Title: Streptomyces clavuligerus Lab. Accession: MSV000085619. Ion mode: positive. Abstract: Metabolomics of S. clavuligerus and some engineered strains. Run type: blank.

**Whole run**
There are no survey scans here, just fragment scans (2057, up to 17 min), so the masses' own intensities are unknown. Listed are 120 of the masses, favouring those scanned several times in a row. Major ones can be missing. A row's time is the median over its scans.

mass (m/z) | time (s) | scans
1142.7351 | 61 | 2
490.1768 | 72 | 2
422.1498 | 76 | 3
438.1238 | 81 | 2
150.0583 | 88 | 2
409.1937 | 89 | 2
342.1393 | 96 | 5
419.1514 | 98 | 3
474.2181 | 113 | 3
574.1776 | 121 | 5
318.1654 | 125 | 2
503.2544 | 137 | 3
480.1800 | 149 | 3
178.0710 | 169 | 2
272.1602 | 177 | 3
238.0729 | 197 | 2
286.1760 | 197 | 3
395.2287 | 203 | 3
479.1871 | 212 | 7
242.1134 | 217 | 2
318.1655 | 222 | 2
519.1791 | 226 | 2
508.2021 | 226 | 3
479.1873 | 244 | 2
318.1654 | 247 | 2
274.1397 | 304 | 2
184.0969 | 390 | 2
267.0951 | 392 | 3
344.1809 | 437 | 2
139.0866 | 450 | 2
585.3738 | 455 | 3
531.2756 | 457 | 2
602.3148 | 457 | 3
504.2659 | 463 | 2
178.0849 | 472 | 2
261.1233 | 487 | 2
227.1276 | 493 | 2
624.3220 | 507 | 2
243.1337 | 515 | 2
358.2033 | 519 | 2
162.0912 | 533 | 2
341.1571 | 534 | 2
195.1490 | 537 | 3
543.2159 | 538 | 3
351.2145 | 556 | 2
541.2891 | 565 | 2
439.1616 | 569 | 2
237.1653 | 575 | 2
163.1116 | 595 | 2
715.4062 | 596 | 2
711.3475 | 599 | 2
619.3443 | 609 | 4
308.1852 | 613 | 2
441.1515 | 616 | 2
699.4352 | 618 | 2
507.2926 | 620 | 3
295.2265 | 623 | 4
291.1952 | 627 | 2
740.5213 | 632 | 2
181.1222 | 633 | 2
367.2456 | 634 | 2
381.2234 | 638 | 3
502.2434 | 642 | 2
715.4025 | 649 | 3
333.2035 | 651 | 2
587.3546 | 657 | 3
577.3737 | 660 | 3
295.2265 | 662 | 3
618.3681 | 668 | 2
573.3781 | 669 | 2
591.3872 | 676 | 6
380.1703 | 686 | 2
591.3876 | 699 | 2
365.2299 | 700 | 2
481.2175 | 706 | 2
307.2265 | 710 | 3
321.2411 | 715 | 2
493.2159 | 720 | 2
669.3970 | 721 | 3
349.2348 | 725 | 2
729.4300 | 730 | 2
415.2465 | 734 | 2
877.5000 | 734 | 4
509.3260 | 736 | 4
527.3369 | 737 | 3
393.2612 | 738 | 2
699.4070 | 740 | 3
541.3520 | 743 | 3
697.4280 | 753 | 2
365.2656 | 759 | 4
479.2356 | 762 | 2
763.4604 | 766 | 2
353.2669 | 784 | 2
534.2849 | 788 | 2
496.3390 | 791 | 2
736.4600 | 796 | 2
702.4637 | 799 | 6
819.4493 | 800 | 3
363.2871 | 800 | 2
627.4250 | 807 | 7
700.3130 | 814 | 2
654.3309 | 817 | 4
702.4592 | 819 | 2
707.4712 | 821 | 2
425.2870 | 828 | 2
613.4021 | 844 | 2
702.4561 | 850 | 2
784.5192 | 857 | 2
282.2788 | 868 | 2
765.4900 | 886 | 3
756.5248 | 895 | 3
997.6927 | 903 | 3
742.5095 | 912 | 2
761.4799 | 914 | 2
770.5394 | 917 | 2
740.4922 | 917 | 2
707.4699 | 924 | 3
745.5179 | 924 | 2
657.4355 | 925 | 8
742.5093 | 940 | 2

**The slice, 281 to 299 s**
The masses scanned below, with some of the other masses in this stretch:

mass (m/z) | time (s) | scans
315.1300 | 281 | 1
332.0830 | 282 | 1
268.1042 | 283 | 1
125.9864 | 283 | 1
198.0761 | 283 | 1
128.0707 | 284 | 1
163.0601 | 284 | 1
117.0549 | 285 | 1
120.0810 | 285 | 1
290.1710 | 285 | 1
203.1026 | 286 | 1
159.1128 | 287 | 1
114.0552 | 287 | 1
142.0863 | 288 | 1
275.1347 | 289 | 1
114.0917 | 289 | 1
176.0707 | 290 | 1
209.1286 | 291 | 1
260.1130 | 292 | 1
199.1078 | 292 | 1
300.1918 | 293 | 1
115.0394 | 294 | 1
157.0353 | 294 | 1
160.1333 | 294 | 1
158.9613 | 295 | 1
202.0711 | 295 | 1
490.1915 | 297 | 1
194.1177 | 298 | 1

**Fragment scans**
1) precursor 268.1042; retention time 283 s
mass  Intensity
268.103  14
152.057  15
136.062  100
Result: Likely Adenosine, Nc1ncnc2c1ncn2C1OC(CO)C(O)C1O or a close isomer (C10H13N5O4, [M+H]+). Confidence 0.71.
Peaks:
- 136.062 C5H6N5+ (loss of C5H8O4)
- 152.057 C5H6N5O+ (loss of C5H8O3)
- 268.103 precursor
Ranked candidates for C10H13N5O4 [M+H]+:
- Adenosine, Nc1ncnc2c1ncn2C1OC(CO)C(O)C1O: 40%
- something else: 60%

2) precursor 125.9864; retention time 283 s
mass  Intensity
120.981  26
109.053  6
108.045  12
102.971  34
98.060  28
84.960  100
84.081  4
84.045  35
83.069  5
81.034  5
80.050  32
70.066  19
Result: Probably not a sample metabolite as such: calcium adduct ion, CaC3H4NO2+. Confidence 0.65.

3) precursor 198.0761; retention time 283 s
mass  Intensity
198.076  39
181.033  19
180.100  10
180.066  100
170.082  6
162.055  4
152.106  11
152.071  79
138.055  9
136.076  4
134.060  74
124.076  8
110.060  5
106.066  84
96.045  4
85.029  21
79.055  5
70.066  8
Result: Ion C9H12NO4+, likely [M+H]+ of C9H11NO4; structure open. Confidence 0.87.
Peaks:
- 70.066 C4H8N+ (loss of C5H4O4)
- 79.055 C6H7+ (loss of C3H5NO4)
- 85.029 C4H5O2+ (loss of C5H7NO2)
- 96.045 C5H6NO+ (loss of C4H6O3)
- 106.066 C7H8N+ (loss of C2H4O4)
- 110.060 C6H8NO+ (loss of C3H4O3)
- 124.076 C7H10NO+ (loss of C2H2O3)
- 134.060 C8H8NO+ (loss of CH2O2 + H2O)
- 136.076 C8H10NO+ (loss of CH2O3)
- 138.055 C7H8NO2+ (loss of C2H4O2)
- 152.071 C8H10NO2+ (loss of CH2O2)
- 162.055 C9H8NO2+ (loss of 2 H2O)
- 170.082 C8H12NO3+ (loss of CO)
- 180.066 C9H10NO3+ (loss of H2O)
- 198.076 precursor
Ranked candidates for C9H11NO4 [M+H]+:
- 2-pyrrol-1-ylpentanedioic acid, O=C(O)CCC(C(=O)O)n1cccc1: 26%
- something else: 74%

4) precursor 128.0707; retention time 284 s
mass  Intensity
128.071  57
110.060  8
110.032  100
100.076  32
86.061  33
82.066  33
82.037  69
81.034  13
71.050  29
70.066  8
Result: Composition C6H10NO2+; not identified further.

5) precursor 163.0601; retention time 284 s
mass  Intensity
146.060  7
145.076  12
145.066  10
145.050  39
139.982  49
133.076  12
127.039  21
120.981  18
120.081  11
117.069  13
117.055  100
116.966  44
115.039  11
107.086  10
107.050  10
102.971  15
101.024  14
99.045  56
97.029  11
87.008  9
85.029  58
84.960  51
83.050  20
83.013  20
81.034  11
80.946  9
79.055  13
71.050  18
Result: Neutral losses: H2O to 145.050, 2 H2O to 127.039, CH2O2 to 117.055, CH2O2 + H2O to 99.045. Tentative formulas, best first: C6H11O5+ 0.92. Assuming C6H11O5+: assigned ions: 145.050 C6H9O4+, 127.039 C6H7O3+, 117.055 C5H9O3+, 115.039 C5H7O3+, 101.024 C4H5O3+, 99.045 C5H7O2+, 97.029 C5H5O2+, 87.008 C3H3O3+, 85.029 C4H5O2+, 83.050 C5H7O+, 83.013 C4H3O2+, 81.034 C5H5O+, 71.050 C4H7O+.

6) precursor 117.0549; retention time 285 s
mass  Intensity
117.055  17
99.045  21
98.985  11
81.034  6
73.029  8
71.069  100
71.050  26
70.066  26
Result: Neutral losses: H2O to 99.045, CH2O2 to 71.050. Small ions: 99.045 C5H7O2+, 73.029 C3H5O2+, 71.050 C4H7O+.

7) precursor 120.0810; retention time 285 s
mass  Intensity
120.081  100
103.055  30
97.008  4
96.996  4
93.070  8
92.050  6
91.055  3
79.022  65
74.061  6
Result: Composition C8H10N+; not identified further.

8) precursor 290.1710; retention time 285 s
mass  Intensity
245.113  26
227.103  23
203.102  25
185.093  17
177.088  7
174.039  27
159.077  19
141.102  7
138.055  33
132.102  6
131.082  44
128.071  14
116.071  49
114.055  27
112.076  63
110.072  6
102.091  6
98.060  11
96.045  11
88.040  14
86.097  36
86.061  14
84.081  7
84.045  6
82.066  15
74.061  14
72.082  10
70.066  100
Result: Tentative composition C12H24N3O5+. Confidence 0.71.
Peaks:
- 70.066 C4H8N+
- 72.082 C4H10N+
- 74.061 C3H8NO+
- 82.066 C5H8N+
- 84.045 C4H6NO+
- 84.081 C5H10N+
- 86.061 C4H8NO+
- 86.097 C5H12N+
- 88.040 C3H6NO2+
- 96.045 C5H6NO+ (loss of C7H18N2O4)
- 98.060 C5H8NO+ (loss of C7H16N2O4)
- 102.091 C5H12NO+ (loss of C7H12N2O4)
- 110.072 C5H8N3+ (loss of C7H16O5)
- 112.076 C6H10NO+ (loss of C6H14N2O4)
- 114.055 C5H8NO2+ (loss of C7H16N2O3)
- 116.071 C5H10NO2+ (loss of C7H14N2O3)
- 128.071 C6H10NO2+ (loss of C6H14N2O3)
- 131.082 C5H11N2O2+ (loss of C7H13NO3)
- 132.102 C6H14NO2+ (loss of C6H10N2O3)
- 138.055 C7H8NO2+
- 141.102 C7H13N2O+ (loss of C5H11NO4)
- 159.077 C6H11N2O3+ (loss of C6H13NO2)
- 177.088 C6H13N2O4+ (loss of C6H11NO)
- 185.093 C8H13N2O3+ (loss of C4H11NO2)
- 203.102 C8H15N2O4+ (loss of C4H9NO)
- 227.103 C10H15N2O4+
- 245.113 C10H17N2O5+ (loss of C2H7N)

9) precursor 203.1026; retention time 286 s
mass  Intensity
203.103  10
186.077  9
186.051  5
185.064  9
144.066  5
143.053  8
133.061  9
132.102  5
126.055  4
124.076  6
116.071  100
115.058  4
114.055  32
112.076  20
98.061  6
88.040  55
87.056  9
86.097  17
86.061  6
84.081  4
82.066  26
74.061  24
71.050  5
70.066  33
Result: Composition C8H15N2O4+; not identified further. Confidence 0.98.
Peaks:
- 70.066 C4H8N+ (loss of C4H7NO4)
- 71.050 C4H7O+ (loss of C4H8N2O3)
- 74.061 C3H8NO+ (loss of C5H7NO3)
- 82.066 C5H8N+ (loss of C3H7NO4)
- 84.081 C5H10N+ (loss of C3H5NO4)
- 86.061 C4H8NO+ (loss of C4H7NO3)
- 86.097 C5H12N+ (loss of C3H3NO4)
- 87.056 C3H7N2O+ (loss of C5H8O3)
- 88.040 C3H6NO2+ (loss of C5H9NO2)
- 98.061 C5H8NO+ (loss of C3H7NO3)
- 112.076 C6H10NO+ (loss of C2H5NO3)
- 114.055 C5H8NO2+ (loss of C3H7NO2)
- 116.071 C5H10NO2+ (loss of C3H5NO2)
- 124.076 C7H10NO+ (loss of CH5NO3)
- 126.055 C6H8NO2+ (loss of C2H7NO2)
- 132.102 C6H14NO2+ (loss of C2HNO2)
- 133.061 C4H9N2O3+ (loss of C4H6O)
- 144.066 C6H10NO3+ (loss of C2H5NO)
- 186.077 C8H12NO4+ (loss of NH3)
- 203.103 precursor

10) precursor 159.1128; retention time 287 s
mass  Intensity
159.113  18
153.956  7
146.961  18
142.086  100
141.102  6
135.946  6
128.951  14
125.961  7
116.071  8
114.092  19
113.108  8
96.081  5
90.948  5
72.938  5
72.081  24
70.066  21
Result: Ion C7H15N2O2+, likely [M+H]+ of C7H14N2O2; structure open. Confidence 0.93. Class: Carboxylic acids and derivatives.
Peaks:
- 70.066 C4H8N+ (loss of C3H7NO2)
- 72.081 C4H10N+ (loss of C3H5NO2)
- 96.081 C6H10N+ (loss of CH5NO2)
- 113.108 C6H13N2+ (loss of CH2O2)
- 114.092 C6H12NO+ (loss of CH3NO)
- 116.071 C5H10NO2+ (loss of C2H5N)
- 141.102 C7H13N2O+ (loss of H2O)
- 142.086 C7H12NO2+ (loss of NH3)
- 159.113 precursor
Ranked candidates for C7H14N2O2 [M+H]+:
- 1-(2-aminoethyl)pyrrolidine-2-carboxylic acid, NCCN1CCCC1C(=O)O: 22%
- something else: 78%

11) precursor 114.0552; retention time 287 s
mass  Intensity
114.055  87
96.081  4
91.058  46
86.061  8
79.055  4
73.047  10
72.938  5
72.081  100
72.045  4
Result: Tentative composition C5H8NO2+.

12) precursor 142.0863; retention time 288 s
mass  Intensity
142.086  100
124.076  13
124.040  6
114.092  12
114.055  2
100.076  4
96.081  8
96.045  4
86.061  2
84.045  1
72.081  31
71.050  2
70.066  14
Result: Composition C7H12NO2+; not identified further. Confidence 0.99.
Peaks:
- 70.066 C4H8N+ (loss of C3H4O2)
- 71.050 C4H7O+ (loss of C3H5NO)
- 72.081 C4H10N+ (loss of C3H2O2)
- 84.045 C4H6NO+ (loss of C3H6O)
- 86.061 C4H8NO+ (loss of C3H4O)
- 96.045 C5H6NO+ (loss of C2H6O)
- 96.081 C6H10N+ (loss of CH2O2)
- 100.076 C5H10NO+ (loss of C2H2O)
- 114.055 C5H8NO2+ (loss of C2H4)
- 114.092 C6H12NO+ (loss of CO)
- 124.076 C7H10NO+ (loss of H2O)
- 142.086 precursor

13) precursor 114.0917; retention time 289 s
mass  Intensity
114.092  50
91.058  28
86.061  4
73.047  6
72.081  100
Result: Ion C6H12NO+, likely [M+H]+ of C6H11NO; structure open. Confidence 0.76.
Peaks:
- 72.081 C4H10N+ (loss of C2H2O)
- 86.061 C4H8NO+ (loss of C2H4)
- 114.092 precursor

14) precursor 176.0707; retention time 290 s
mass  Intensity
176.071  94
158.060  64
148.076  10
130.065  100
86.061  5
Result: Ion C10H10NO2+, likely [M+H]+ of C10H9NO2; structure open. Confidence 0.95.
Peaks:
- 130.065 C9H8N+ (loss of CH2O2)
- 148.076 C9H10NO+ (loss of CO)
- 158.060 C10H8NO+ (loss of H2O)
- 176.071 precursor

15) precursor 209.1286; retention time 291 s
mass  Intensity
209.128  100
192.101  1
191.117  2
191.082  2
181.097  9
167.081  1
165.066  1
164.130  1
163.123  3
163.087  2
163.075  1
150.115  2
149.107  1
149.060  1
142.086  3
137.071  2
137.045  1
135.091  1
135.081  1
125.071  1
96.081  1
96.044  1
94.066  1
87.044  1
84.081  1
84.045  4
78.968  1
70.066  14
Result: Composition C11H17N2O2+; not identified further. Confidence 0.96.
Peaks:
- 70.066 C4H8N+ (loss of C7H9NO2)
- 84.045 C4H6NO+ (loss of C7H11NO)
- 84.081 C5H10N+ (loss of C6H7NO2)
- 87.044 C4H7O2+ (loss of C7H10N2)
- 94.066 C6H8N+ (loss of C5H9NO2)
- 96.044 C5H6NO+ (loss of C6H11NO)
- 96.081 C6H10N+ (loss of C5H7NO2)
- 125.071 C6H9N2O+ (loss of C5H8O)
- 135.081 C9H11O+ (loss of C2H6N2O)
- 137.071 C7H9N2O+ (loss of C4H8O)
- 142.086 C7H12NO2+ (loss of C4H5N)
- 149.060 C9H9O2+ (loss of C2H8N2)
- 149.107 C9H13N2+ (loss of C2H4O2)
- 150.115 C9H14N2+•
- 163.075 C10H11O2+ (loss of CH6N2)
- 163.087 C9H11N2O+ (loss of C2H6O)
- 163.123 C10H15N2+ (loss of CH2O2)
- 165.066 C8H9N2O2+ (loss of C3H8)
- 167.081 C8H11N2O2+ (loss of C3H6)
- 181.097 C9H13N2O2+ (loss of C2H4)
- 191.117 C11H15N2O+ (loss of H2O)
- 209.128 precursor

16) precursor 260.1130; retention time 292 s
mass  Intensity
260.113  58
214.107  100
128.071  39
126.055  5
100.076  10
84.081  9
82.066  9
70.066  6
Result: Ion C11H18NO6+, likely [M+H]+ of C11H17NO6; structure open. Confidence 0.92. Class: Carboxylic acids and derivatives.
Peaks:
- 70.066 C4H8N+ (loss of C7H10O6)
- 82.066 C5H8N+ (loss of C6H10O6)
- 84.081 C5H10N+ (loss of C6H8O6)
- 100.076 C5H10NO+ (loss of C6H8O5)
- 126.055 C6H8NO2+ (loss of C5H10O4)
- 128.071 C6H10NO2+ (loss of C5H8O4)
- 214.107 C10H16NO4+ (loss of CH2O2)
- 260.113 precursor

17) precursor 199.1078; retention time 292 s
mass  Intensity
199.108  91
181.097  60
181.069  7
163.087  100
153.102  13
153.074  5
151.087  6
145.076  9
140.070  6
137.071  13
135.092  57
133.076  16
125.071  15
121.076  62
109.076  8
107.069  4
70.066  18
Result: Ion C9H15N2O3+, likely [M+H]+ of C9H14N2O3; structure open. Confidence 0.97. Class: Diazines.
Peaks:
- 70.066 C4H8N+ (loss of C5H7NO3)
- 109.076 C6H9N2+ (loss of C3H6O3)
- 121.076 C7H9N2+ (loss of C2H6O3)
- 125.071 C6H9N2O+ (loss of C3H6O2)
- 133.076 C8H9N2+
- 135.092 C8H11N2+ (loss of CH2O2 + H2O)
- 137.071 C7H9N2O+ (loss of C2H6O2)
- 140.070 C7H10NO2+ (loss of C2H5NO)
- 145.076 C9H9N2+ (loss of 3 H2O)
- 151.087 C8H11N2O+ (loss of CH4O2)
- 153.102 C8H13N2O+ (loss of CH2O2)
- 163.087 C9H11N2O+ (loss of 2 H2O)
- 181.097 C9H13N2O2+ (loss of H2O)
- 199.108 precursor
Ranked candidates for C9H14N2O3 [M+H]+:
- 2-Methyl-3-(2',3',4'-trihydroxybutyl)pyrazine, Cc1nccnc1CC(O)C(O)CO: 26%
- 4-(6-methylpyrazin-2-yl)butane-1,2,3-triol, Cc1cncc(CC(O)C(O)CO)n1: 22%
- something else: 52%

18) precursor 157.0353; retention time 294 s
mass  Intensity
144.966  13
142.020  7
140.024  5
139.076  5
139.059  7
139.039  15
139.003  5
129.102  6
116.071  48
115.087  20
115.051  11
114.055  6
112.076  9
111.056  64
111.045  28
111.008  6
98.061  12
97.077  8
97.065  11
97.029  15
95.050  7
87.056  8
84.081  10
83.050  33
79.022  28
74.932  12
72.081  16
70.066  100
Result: Small ions: 111.008 C5H3O3+.

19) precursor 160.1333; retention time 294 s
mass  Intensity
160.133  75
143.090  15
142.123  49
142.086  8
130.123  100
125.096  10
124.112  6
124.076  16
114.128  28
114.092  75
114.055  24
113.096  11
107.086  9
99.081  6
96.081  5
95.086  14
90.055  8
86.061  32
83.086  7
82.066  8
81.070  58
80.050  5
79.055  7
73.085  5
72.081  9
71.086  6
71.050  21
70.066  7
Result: Composition C8H18NO2+; not identified further. Confidence 1.00.
Peaks:
- 70.066 C4H8N+ (loss of C4H10O2)
- 71.050 C4H7O+ (loss of C4H11NO)
- 71.086 C5H11+ (loss of C3H7NO2)
- 72.081 C4H10N+ (loss of C4H8O2)
- 79.055 C6H7+
- 80.050 C5H6N+
- 81.070 C6H9+
- 82.066 C5H8N+
- 83.086 C6H11+ (loss of C2H7NO2)
- 86.061 C4H8NO+ (loss of C4H10O)
- 90.055 C3H8NO2+ (loss of C5H10)
- 95.086 C7H11+
- 96.081 C6H10N+
- 99.081 C6H11O+ (loss of C2H7NO)
- 107.086 C8H11+ (loss of 2 H2O + NH3)
- 113.096 C7H13O+ (loss of CH5NO)
- 114.092 C6H12NO+ (loss of C2H6O)
- 114.128 C7H16N+ (loss of CH2O2)
- 124.112 C8H14N+ (loss of 2 H2O)
- 125.096 C8H13O+ (loss of H2O + NH3)
- 130.123 C7H16NO+ (loss of CH2O)
- 142.123 C8H16NO+ (loss of H2O)
- 160.133 precursor

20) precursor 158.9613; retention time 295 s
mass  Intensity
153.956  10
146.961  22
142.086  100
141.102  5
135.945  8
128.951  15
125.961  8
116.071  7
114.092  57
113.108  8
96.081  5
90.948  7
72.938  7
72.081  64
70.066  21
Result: Reads as salt cluster ion. Confidence 0.94.

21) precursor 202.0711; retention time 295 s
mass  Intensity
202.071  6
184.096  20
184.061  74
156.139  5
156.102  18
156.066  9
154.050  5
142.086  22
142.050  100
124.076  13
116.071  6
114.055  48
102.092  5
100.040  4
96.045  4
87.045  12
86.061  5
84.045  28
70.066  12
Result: Ion C8H12NO5+, likely [M+H]+ of C8H11NO5; structure open. Confidence 0.75.
Peaks:
- 70.066 C4H8N+ (loss of C4H4O5)
- 84.045 C4H6NO+ (loss of C4H6O4)
- 86.061 C4H8NO+ (loss of C4H4O4)
- 87.045 C4H7O2+ (loss of C4H5NO3)
- 96.045 C5H6NO+ (loss of C3H6O4)
- 100.040 C4H6NO2+ (loss of C4H6O3)
- 102.092 C5H12NO+ (loss of C3O4)
- 114.055 C5H8NO2+ (loss of C3H4O3)
- 116.071 C5H10NO2+ (loss of C3H2O3)
- 124.076 C7H10NO+ (loss of CH2O4)
- 142.050 C6H8NO3+ (loss of C2H4O2)
- 154.050 C7H8NO3+ (loss of CH4O2)
- 156.066 C7H10NO3+ (loss of CH2O2)
- 184.061 C8H10NO4+ (loss of H2O)
- 202.071 precursor

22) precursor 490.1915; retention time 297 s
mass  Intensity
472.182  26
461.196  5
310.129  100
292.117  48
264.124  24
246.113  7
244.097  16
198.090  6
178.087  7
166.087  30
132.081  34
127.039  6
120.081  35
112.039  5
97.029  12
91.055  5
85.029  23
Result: Composition C21H32NO12+; not identified further. Confidence 1.00.
Peaks:
- 85.029 C4H5O2+
- 91.055 C7H7+
- 97.029 C5H5O2+
- 112.039 C5H6NO2+
- 120.081 C8H10N+
- 127.039 C6H7O3+
- 132.081 C9H10N+
- 166.087 C9H12NO2+
- 178.087 C10H12NO2+
- 244.097 C14H14NO3+
- 246.113 C14H16NO3+
- 264.124 C14H18NO4+
- 292.117 C15H18NO5+ (loss of C6H14O7)
- 310.129 C15H20NO6+ (loss of C6H12O6)
- 472.182 C21H30NO11+ (loss of H2O)

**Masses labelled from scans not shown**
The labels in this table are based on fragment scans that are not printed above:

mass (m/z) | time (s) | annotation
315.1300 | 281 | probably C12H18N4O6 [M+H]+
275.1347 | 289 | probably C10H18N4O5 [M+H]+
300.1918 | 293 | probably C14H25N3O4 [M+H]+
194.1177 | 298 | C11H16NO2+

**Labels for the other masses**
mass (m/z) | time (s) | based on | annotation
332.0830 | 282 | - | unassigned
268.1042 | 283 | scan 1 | likely Adenosine or an isomer, C10H13N5O4 [M+H]+
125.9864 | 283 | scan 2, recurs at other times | probably a calcium adduct ion (perhaps background, or a peak's tail)
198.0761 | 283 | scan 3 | probably C9H11NO4 [M+H]+
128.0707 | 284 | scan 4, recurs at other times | probably C6H10NO2+ (perhaps background, or a peak's tail)
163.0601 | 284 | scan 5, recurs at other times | unassigned (perhaps background, or a peak's tail)
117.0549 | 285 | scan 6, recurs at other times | unassigned (perhaps background, or a peak's tail)
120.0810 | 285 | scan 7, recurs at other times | probably C8H10N+ (perhaps background, or a peak's tail)
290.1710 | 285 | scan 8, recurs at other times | tentatively C12H24N3O5+ (perhaps background, or a peak's tail)
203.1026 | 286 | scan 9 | C8H15N2O4+
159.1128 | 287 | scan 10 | probably C7H14N2O2 [M+H]+
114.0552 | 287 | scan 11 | tentatively C5H8NO2+
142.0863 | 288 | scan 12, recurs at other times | C7H12NO2+ (perhaps background, or a peak's tail)
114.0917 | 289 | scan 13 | probably C6H11NO [M+H]+
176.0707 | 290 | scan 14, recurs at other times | probably C10H9NO2 [M+H]+ (perhaps background, or a peak's tail)
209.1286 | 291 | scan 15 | C11H17N2O2+
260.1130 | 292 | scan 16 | probably C11H17NO6 [M+H]+
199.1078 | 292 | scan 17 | probably C9H14N2O3 [M+H]+
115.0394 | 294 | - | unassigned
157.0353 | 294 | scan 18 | unassigned
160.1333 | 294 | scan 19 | C8H18NO2+
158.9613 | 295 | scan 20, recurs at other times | probably a salt cluster ion (perhaps background, or a peak's tail)
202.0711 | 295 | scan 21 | probably C8H11NO5 [M+H]+
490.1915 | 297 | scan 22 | C21H32NO12+